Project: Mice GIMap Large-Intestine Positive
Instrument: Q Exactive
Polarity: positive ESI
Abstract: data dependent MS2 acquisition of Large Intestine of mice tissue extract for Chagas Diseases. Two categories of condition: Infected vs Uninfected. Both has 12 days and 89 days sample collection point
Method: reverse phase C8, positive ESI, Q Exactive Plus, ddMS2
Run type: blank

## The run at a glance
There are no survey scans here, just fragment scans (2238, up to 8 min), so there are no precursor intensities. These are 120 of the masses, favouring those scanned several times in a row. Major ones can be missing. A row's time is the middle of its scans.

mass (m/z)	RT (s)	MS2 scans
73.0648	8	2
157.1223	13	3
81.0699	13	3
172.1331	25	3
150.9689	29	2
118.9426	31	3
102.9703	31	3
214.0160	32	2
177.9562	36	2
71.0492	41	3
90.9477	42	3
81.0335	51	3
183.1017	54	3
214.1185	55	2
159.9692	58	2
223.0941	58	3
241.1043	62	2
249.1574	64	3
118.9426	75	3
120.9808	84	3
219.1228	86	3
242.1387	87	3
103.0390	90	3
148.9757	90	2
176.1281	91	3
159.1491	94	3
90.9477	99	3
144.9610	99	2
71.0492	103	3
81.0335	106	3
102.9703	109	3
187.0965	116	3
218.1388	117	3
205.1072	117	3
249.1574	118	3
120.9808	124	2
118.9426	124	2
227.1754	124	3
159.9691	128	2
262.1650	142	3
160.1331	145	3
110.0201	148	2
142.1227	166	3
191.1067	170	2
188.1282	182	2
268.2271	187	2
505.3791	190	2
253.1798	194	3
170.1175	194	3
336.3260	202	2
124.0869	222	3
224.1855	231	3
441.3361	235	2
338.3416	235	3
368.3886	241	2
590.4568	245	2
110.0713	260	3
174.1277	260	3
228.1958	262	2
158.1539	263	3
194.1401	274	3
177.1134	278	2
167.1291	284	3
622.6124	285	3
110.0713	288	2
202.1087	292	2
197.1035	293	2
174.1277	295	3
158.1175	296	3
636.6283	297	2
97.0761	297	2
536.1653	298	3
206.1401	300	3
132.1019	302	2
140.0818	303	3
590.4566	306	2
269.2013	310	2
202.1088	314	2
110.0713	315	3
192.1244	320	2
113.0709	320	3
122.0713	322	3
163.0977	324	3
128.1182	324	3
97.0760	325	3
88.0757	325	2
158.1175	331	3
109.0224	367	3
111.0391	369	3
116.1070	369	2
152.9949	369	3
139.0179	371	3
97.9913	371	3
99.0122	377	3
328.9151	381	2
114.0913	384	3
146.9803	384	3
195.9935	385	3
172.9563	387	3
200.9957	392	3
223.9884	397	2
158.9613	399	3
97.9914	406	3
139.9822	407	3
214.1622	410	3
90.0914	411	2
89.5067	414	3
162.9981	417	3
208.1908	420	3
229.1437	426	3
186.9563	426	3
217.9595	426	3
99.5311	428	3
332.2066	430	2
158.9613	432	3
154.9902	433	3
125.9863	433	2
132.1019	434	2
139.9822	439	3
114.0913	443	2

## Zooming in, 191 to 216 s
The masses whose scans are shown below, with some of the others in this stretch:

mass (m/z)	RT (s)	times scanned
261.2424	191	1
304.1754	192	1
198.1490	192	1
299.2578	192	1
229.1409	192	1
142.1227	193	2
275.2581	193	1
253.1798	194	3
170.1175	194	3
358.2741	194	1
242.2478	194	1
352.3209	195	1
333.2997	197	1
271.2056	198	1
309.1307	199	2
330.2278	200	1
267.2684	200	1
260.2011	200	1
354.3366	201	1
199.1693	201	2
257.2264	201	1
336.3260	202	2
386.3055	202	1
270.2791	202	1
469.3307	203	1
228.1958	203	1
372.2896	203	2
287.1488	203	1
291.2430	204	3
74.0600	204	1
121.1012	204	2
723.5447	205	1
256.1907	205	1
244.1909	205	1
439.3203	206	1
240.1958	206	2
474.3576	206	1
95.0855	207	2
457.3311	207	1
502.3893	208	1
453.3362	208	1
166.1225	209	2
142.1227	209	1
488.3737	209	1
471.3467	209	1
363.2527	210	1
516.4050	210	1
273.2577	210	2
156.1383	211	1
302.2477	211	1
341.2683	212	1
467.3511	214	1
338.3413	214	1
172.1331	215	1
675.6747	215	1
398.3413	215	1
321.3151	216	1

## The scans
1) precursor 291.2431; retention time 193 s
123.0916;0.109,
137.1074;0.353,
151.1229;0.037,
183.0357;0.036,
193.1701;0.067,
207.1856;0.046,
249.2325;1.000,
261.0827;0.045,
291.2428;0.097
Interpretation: Best ion formula, uncertain: C18H31N2O+.
Peak assignments: 123.0916 C7H11N2+; 137.1074 C8H13N2+; 193.1701 C12H21N2+; 207.1856 C13H23N2+; 249.2325 C16H29N2+; 291.2428 C18H31N2O+ precursor

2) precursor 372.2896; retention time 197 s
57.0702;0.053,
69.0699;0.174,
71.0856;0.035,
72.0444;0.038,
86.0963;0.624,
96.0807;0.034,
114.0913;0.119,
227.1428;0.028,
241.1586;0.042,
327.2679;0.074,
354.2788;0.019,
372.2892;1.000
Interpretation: Ion formula C24H38NO2+; adduct and structure open.
Peak assignments: 57.0702 C4H9+; 69.0699 C5H9+; 71.0856 C5H11+; 72.0444 C3H6NO+; 86.0963 C5H12N+; 96.0807 C6H10N+; 114.0913 C6H12NO+; 227.1428 C16H19O+; 241.1586 C17H21O+; 327.2679 C23H35O+; 372.2892 C24H38NO2+ precursor

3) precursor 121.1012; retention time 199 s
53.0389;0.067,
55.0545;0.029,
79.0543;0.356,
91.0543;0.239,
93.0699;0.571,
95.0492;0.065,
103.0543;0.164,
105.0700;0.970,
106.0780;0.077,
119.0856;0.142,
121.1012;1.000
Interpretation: Ion formula C9H13+; adduct and structure open.
Peak assignments: 53.0389 C4H5+; 79.0543 C6H7+; 91.0543 C7H7+; 93.0699 C7H9+; 105.0700 C8H9+; 121.1012 C9H13+ precursor

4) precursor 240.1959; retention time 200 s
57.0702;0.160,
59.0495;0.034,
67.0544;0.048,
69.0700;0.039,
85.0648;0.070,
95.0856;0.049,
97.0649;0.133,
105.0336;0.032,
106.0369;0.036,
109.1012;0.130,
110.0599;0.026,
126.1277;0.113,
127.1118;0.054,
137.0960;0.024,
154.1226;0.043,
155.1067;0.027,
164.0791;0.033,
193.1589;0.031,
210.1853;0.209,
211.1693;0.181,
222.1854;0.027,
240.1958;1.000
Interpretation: Ion formula C14H26NO2+; adduct and structure open.
Peak assignments: 57.0702 C4H9+; 59.0495 C3H7O+; 67.0544 C5H7+; 69.0700 C5H9+; 85.0648 C5H9O+; 95.0856 C7H11+; 97.0649 C6H9O+; 105.0336 C7H5O+; 109.1012 C8H13+; 110.0599 C6H8NO+; 126.1277 C8H16N+; 127.1118 C8H15O+; 137.0960 C9H13O+; 154.1226 C9H16NO+; 155.1067 C9H15O2+; 193.1589 C13H21O+; 210.1853 C13H24NO+; 211.1693 C13H23O2+; 222.1854 C14H24NO+; 240.1958 C14H26NO2+ precursor

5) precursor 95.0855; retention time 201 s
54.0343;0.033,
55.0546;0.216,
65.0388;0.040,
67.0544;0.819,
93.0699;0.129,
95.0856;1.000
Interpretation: Ion formula C7H11+; adduct and structure open.
Peak assignments: 55.0546 C4H7+; 65.0388 C5H5+; 67.0544 C5H7+; 95.0856 C7H11+ precursor

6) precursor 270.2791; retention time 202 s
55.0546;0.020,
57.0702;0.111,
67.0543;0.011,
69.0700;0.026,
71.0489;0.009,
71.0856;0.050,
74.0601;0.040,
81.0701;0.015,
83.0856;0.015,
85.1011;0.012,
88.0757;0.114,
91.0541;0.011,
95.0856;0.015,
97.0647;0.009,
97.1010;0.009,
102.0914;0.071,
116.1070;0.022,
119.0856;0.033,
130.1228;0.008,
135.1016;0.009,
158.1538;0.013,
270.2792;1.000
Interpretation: Tentatively Heptadecanamide, CCCCCCCCCCCCCCCCC(N)=O or a related isomer (C17H35NO, [M+H]+). Class: Fatty Acyls.
Peak assignments: 55.0546 C4H7+; 57.0702 C4H9+; 67.0543 C5H7+; 69.0700 C5H9+; 71.0489 C4H7O+; 71.0856 C5H11+; 74.0601 C3H8NO+; 81.0701 C6H9+; 83.0856 C6H11+; 85.1011 C6H13+; 88.0757 C4H10NO+; 95.0856 C7H11+; 97.0647 C6H9O+; 97.1010 C7H13+; 102.0914 C5H12NO+; 116.1070 C6H14NO+; 130.1228 C7H16NO+; 158.1538 C9H20NO+; 270.2792 C17H36NO+ precursor

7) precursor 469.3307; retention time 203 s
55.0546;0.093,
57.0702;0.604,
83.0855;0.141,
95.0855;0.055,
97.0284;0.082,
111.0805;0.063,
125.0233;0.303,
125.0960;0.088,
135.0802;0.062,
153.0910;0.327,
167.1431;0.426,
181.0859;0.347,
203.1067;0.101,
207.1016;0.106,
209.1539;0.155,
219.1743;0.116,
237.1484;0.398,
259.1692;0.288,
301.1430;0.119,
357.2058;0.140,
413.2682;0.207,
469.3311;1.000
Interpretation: Ion C30H45O4+, likely [M+H]+ of C30H44O4; structure open.
Peak assignments: 55.0546 C4H7+; 57.0702 C4H9+; 83.0855 C6H11+; 95.0855 C7H11+; 97.0284 C5H5O2+; 111.0805 C7H11O+; 125.0233 C6H5O3+; 125.0960 C8H13O+; 135.0802 C9H11O+; 153.0910 C9H13O2+; 167.1431 C11H19O+; 181.0859 C10H13O3+; 203.1067 C13H15O2+; 207.1016 C12H15O3+; 209.1539 C13H21O2+; 219.1743 C15H23O+; 237.1484 C14H21O3+; 259.1692 C17H23O2+; 301.1430 C18H21O4+; 357.2058 C22H29O4+; 413.2682 C26H37O4+; 469.3311 C30H45O4+ precursor

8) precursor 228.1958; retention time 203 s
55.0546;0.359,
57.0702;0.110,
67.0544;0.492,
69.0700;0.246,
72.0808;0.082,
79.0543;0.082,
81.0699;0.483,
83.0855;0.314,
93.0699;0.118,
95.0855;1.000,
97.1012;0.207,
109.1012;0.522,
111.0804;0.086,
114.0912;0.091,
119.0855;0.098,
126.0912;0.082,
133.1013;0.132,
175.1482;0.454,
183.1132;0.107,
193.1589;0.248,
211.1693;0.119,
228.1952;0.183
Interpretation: Ion formula C13H26NO2+; adduct and structure open.
Peak assignments: 55.0546 C4H7+; 57.0702 C4H9+; 67.0544 C5H7+; 69.0700 C5H9+; 72.0808 C4H10N+; 79.0543 C6H7+; 81.0699 C6H9+; 83.0855 C6H11+; 93.0699 C7H9+; 95.0855 C7H11+; 97.1012 C7H13+; 109.1012 C8H13+; 111.0804 C7H11O+; 114.0912 C6H12NO+; 119.0855 C9H11+; 126.0912 C7H12NO+; 133.1013 C10H13+; 175.1482 C13H19+; 193.1589 C13H21O+; 211.1693 C13H23O2+; 228.1952 C13H26NO2+ precursor

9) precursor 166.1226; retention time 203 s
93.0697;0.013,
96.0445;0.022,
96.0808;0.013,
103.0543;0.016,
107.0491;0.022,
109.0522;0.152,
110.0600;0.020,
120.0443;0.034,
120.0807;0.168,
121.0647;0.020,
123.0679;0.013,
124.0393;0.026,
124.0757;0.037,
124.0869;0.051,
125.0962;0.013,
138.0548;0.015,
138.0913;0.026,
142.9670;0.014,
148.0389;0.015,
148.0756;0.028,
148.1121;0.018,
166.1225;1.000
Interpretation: Ion formula C10H16NO+; adduct and structure open.
Peak assignments: 93.0697 C7H9+; 96.0445 C5H6NO+; 96.0808 C6H10N+; 103.0543 C8H7+; 107.0491 C7H7O+; 109.0522 C6H7NO+•; 110.0600 C6H8NO+; 120.0807 C8H10N+; 121.0647 C8H9O+; 124.0757 C7H10NO+; 125.0962 C8H13O+; 138.0913 C8H12NO+; 148.1121 C10H14N+; 166.1225 C10H16NO+ precursor

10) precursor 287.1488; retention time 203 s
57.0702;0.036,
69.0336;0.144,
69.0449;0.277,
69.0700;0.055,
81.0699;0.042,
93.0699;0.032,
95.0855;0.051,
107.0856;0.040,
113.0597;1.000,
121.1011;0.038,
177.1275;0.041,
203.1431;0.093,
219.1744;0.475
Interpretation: Best ion formula, uncertain: C14H23O6+.
Chance of each structure for C14H22O6 [M+H]+: C=C(C)C(=O)OCCOCCOCCOC(=O)C(=C)C, p=43%; other, p=57%
Peak assignments: 69.0336 C4H5O+; 69.0700 C5H9+; 81.0699 C6H9+; 95.0855 C7H11+; 107.0856 C8H11+; 113.0597 C6H9O2+; 177.1275 C12H17O+

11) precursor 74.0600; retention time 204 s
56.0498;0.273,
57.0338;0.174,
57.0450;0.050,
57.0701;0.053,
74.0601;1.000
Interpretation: [M+H]+ of C3H7NO; best candidate, uncertain: Aminoacetone, CC(=O)CN.
Chance of each structure for C3H7NO [M+H]+: Aminoacetone, CC(=O)CN, p=51%; other, p=49%
Peak assignments: 56.0498 C3H6N+; 57.0338 C3H5O+; 74.0601 C3H8NO+ precursor

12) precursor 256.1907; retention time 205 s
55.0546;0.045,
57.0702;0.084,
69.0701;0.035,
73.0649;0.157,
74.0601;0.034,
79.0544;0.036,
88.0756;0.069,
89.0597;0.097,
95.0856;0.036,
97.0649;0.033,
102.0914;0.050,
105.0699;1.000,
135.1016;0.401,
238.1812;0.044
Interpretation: Ion formula C14H26NO3+; adduct and structure open. Class: Benzene and substituted derivatives.
Peak assignments: 55.0546 C4H7+; 57.0702 C4H9+; 73.0649 C4H9O+; 105.0699 C8H9+; 135.1016 C6H15O3+; 238.1812 C14H24NO2+

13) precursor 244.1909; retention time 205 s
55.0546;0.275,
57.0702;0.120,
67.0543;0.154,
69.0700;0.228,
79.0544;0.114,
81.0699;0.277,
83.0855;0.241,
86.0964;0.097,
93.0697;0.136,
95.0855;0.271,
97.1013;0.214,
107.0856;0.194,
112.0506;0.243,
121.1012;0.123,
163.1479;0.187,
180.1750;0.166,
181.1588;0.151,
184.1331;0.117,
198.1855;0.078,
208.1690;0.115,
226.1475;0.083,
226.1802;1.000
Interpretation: Ion C13H26NO3+, likely [M+H]+ of C13H25NO3; structure open.
Chance of each structure for C13H25NO3 [M+H]+: 13-amino-13-oxotridecanoic acid, NC(=O)CCCCCCCCCCCC(=O)O (in silico), p=10%; other, p=90%
Peak assignments: 55.0546 C4H7+; 57.0702 C4H9+; 67.0543 C5H7+; 69.0700 C5H9+; 79.0544 C6H7+; 81.0699 C6H9+; 83.0855 C6H11+; 86.0964 C5H12N+; 93.0697 C7H9+; 95.0855 C7H11+; 97.1013 C7H13+; 107.0856 C8H11+; 121.1012 C9H13+; 163.1479 C12H19+; 180.1750 C12H22N+; 181.1588 C12H21O+; 184.1331 C10H18NO2+; 198.1855 C12H24NO+; 208.1690 C13H22NO+; 226.1802 C13H24NO2+

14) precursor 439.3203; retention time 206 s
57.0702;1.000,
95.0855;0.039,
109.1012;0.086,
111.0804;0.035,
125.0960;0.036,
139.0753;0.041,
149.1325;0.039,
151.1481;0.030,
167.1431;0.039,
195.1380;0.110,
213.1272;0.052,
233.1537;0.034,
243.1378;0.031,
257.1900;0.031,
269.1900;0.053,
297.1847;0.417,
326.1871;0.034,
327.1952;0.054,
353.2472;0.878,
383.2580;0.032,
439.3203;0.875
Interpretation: Ion C29H43O3+, likely [M+H]+ of C29H42O3; structure open.
Peak assignments: 57.0702 C4H9+; 109.1012 C8H13+; 139.0753 C8H11O2+; 195.1380 C12H19O2+; 213.1272 C15H17O+; 269.1900 C19H25O+; 297.1847 C20H25O2+; 327.1952 C21H27O3+; 353.2472 C24H33O2+; 439.3203 C29H43O3+ precursor

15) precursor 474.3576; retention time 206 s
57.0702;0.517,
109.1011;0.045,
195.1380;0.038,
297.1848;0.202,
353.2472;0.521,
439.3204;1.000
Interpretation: Ion C29H48NO4+, likely [M+NH4]+ of C29H44O4; structure open.
Peak assignments: 57.0702 C4H9+; 109.1011 C8H13+; 439.3204 C29H43O3+

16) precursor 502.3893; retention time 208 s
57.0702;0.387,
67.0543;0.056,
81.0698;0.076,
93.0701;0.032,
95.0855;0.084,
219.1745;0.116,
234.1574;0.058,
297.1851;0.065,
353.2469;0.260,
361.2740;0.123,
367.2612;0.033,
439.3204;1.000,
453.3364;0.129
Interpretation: Best ion formula, uncertain: C31H52NO4+.
Peak assignments: 57.0702 C4H9+; 67.0543 C5H7+; 81.0698 C6H9+; 95.0855 C7H11+; 219.1745 C15H23O+; 361.2740 C23H37O3+; 439.3204 C29H43O3+; 453.3364 C30H45O3+

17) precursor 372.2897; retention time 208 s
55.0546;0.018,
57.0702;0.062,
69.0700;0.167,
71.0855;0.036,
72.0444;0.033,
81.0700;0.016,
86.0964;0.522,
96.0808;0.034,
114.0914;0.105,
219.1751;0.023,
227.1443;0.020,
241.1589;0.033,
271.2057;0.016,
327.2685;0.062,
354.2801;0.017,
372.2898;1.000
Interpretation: Ion formula C24H38NO2+; adduct and structure open.
Peak assignments: 57.0702 C4H9+; 69.0700 C5H9+; 71.0855 C5H11+; 72.0444 C3H6NO+; 86.0964 C5H12N+; 96.0808 C6H10N+; 114.0914 C6H12NO+; 219.1751 C15H23O+; 241.1589 C17H21O+; 327.2685 C23H35O+; 372.2898 C24H38NO2+ precursor

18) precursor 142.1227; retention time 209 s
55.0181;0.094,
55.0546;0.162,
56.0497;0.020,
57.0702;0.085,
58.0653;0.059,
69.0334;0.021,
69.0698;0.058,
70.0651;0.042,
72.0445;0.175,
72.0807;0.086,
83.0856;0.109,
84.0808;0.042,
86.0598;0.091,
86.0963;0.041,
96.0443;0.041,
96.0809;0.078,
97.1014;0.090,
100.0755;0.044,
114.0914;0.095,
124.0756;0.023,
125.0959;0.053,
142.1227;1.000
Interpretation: Ion formula C8H16NO+; adduct and structure open.
Peak assignments: 55.0181 C3H3O+; 55.0546 C4H7+; 56.0497 C3H6N+; 57.0702 C4H9+; 58.0653 C3H8N+; 69.0334 C4H5O+; 69.0698 C5H9+; 70.0651 C4H8N+; 72.0445 C3H6NO+; 72.0807 C4H10N+; 83.0856 C6H11+; 84.0808 C5H10N+; 86.0598 C4H8NO+; 86.0963 C5H12N+; 96.0809 C6H10N+; 97.1014 C7H13+; 100.0755 C5H10NO+; 114.0914 C6H12NO+; 125.0959 C8H13O+; 142.1227 C8H16NO+ precursor

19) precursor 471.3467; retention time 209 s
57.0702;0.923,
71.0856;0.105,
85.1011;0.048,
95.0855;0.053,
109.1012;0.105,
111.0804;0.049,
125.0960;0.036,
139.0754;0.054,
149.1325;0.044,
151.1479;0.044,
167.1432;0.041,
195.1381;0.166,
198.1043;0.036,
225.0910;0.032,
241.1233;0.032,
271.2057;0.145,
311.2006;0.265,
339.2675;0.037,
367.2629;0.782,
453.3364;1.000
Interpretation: Ion formula C30H47O4+; adduct and structure open.
Peak assignments: 57.0702 C4H9+; 71.0856 C5H11+; 85.1011 C6H13+; 95.0855 C7H11+; 109.1012 C8H13+; 111.0804 C7H11O+; 139.0754 C8H11O2+; 149.1325 C11H17+; 151.1479 C11H19+; 167.1432 C11H19O+; 195.1381 C12H19O2+; 271.2057 C19H27O+; 311.2006 C21H27O2+; 367.2629 C25H35O2+; 453.3364 C30H45O3+

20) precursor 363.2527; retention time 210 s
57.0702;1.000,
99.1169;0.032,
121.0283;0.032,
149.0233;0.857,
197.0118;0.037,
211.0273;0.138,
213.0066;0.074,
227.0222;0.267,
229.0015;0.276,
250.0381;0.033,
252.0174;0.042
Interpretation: Fragments with one fitting formula: 57.0702 C4H9+. Tentative formulas, best first: C22H35O4+, score 0.42.

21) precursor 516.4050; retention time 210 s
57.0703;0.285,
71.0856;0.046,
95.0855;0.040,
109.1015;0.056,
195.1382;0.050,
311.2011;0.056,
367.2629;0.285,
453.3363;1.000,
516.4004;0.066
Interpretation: Ion C32H54NO4+, likely [M+NH4]+ of C32H50O4; structure open.
Peak assignments: 57.0703 C4H9+; 71.0856 C5H11+; 95.0855 C7H11+; 109.1015 C8H13+; 195.1382 C12H19O2+; 453.3363 C30H45O3+; 516.4004 C32H54NO4+ precursor

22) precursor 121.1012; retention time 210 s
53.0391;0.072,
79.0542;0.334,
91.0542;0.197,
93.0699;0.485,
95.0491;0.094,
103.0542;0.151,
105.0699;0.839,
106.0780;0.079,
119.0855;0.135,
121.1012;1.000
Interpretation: Ion formula C9H13+; adduct and structure open. Class: Benzene and substituted derivatives.
Peak assignments: 53.0391 C4H5+; 79.0542 C6H7+; 91.0542 C7H7+; 93.0699 C7H9+; 105.0699 C8H9+; 121.1012 C9H13+ precursor

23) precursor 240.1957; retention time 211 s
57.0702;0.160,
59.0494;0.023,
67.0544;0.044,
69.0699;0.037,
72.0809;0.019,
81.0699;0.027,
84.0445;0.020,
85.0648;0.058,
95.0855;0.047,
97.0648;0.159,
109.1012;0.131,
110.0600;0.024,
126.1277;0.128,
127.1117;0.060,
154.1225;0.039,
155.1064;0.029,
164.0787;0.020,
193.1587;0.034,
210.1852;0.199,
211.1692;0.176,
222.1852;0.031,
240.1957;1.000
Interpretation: Ion formula C14H26NO2+; adduct and structure open.
Peak assignments: 57.0702 C4H9+; 59.0494 C3H7O+; 67.0544 C5H7+; 69.0699 C5H9+; 72.0809 C4H10N+; 81.0699 C6H9+; 84.0445 C4H6NO+; 85.0648 C5H9O+; 95.0855 C7H11+; 97.0648 C6H9O+; 109.1012 C8H13+; 110.0600 C6H8NO+; 126.1277 C8H16N+; 127.1117 C8H15O+; 154.1225 C9H16NO+; 155.1064 C9H15O2+; 193.1587 C13H21O+; 210.1852 C13H24NO+; 211.1692 C13H23O2+; 222.1852 C14H24NO+; 240.1957 C14H26NO2+ precursor

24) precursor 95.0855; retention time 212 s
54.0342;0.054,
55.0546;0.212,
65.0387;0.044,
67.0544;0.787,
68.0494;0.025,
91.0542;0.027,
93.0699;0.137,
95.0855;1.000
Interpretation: Ion formula C7H11+; adduct and structure open.
Peak assignments: 55.0546 C4H7+; 65.0387 C5H5+; 67.0544 C5H7+; 95.0855 C7H11+ precursor

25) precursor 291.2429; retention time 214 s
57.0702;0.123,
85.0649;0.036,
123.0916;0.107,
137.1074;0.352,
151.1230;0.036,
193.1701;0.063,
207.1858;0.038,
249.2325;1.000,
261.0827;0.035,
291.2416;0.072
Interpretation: Best ion formula, uncertain: C18H31N2O+.
Peak assignments: 57.0702 C4H9+; 123.0916 C7H11N2+; 137.1074 C8H13N2+; 193.1701 C12H21N2+; 249.2325 C16H29N2+; 291.2416 C18H31N2O+ precursor

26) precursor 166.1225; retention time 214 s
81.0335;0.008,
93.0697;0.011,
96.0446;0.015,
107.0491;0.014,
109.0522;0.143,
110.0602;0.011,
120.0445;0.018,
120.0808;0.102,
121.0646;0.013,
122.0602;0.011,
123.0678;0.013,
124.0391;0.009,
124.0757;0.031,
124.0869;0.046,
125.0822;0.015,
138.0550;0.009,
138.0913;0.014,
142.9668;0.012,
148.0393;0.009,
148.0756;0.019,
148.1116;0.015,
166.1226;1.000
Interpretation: Ion formula C10H16NO+; adduct and structure open.
Peak assignments: 81.0335 C5H5O+; 93.0697 C7H9+; 96.0446 C5H6NO+; 107.0491 C7H7O+; 109.0522 C6H7NO+•; 110.0602 C6H8NO+; 120.0808 C8H10N+; 121.0646 C8H9O+; 122.0602 C7H8NO+; 124.0757 C7H10NO+; 138.0913 C8H12NO+; 148.1116 C10H14N+; 166.1226 C10H16NO+ precursor

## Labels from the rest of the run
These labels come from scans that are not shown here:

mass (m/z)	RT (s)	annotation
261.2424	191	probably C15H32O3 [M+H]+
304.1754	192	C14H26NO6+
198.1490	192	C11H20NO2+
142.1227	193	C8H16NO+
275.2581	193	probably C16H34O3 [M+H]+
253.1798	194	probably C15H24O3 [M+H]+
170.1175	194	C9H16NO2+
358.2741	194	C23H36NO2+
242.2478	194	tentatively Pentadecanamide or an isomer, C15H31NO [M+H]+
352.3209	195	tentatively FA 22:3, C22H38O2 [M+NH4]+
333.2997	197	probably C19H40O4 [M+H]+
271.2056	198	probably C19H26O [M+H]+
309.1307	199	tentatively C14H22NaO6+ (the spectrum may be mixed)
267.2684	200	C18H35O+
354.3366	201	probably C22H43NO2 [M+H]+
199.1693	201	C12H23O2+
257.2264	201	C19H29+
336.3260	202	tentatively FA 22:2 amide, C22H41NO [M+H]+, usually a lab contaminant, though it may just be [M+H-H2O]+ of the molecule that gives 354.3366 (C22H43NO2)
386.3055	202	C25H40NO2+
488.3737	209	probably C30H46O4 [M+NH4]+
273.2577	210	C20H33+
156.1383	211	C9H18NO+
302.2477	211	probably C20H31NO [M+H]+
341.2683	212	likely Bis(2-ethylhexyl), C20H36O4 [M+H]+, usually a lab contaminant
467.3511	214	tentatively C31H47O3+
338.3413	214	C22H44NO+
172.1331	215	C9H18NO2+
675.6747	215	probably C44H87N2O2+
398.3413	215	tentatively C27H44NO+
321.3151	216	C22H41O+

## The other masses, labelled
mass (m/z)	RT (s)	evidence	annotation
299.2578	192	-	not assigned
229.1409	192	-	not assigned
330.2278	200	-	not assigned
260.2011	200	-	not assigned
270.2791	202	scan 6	tentatively Heptadecanamide or an isomer, C17H35NO [M+H]+, usually a lab contaminant
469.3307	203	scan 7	probably C30H44O4 [M+H]+
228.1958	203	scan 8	C13H26NO2+
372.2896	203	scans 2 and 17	C24H38NO2+
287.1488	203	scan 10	tentatively C14H23O6+
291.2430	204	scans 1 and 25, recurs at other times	tentatively C18H31N2O+ (perhaps background, or a peak's tail)
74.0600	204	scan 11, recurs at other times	tentatively Aminoacetone, C3H7NO [M+H]+ (perhaps background, or a peak's tail)
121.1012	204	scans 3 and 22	C9H13+
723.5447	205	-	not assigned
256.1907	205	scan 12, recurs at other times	C14H26NO3+ (perhaps background, or a peak's tail)
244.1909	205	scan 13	probably C13H25NO3 [M+H]+
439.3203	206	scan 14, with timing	probably [M+H-H2O]+ of the molecule that gives 474.3576 (C29H44O4)
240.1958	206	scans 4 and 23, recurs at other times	C14H26NO2+ (perhaps background, or a peak's tail)
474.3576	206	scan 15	probably C29H44O4 [M+NH4]+
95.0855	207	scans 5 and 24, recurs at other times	C7H11+ (perhaps background, or a peak's tail)
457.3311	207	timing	probably [M+H]+ of the molecule that gives 474.3576 (C29H44O4)
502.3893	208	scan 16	tentatively C31H52NO4+
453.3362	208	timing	probably [M+H-H2O]+ of the molecule that gives 488.3737 (C30H46O4)
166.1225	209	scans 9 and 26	C10H16NO+
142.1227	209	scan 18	C8H16NO+
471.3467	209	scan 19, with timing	probably [M+H]+ of the molecule that gives 488.3737 (C30H46O4)
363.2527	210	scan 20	not assigned
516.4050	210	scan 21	probably C32H50O4 [M+NH4]+

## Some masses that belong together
- At 206 s, 3 masses probably come from one molecule, C29H44O4: 474.3576 [M+NH4]+, 457.3311 [M+H]+ and 439.3203 [M+H-H2O]+.
- At 209 s, 3 masses probably come from one molecule, C30H46O4: 488.3737 [M+NH4]+, 471.3467 [M+H]+ and 453.3362 [M+H-H2O]+.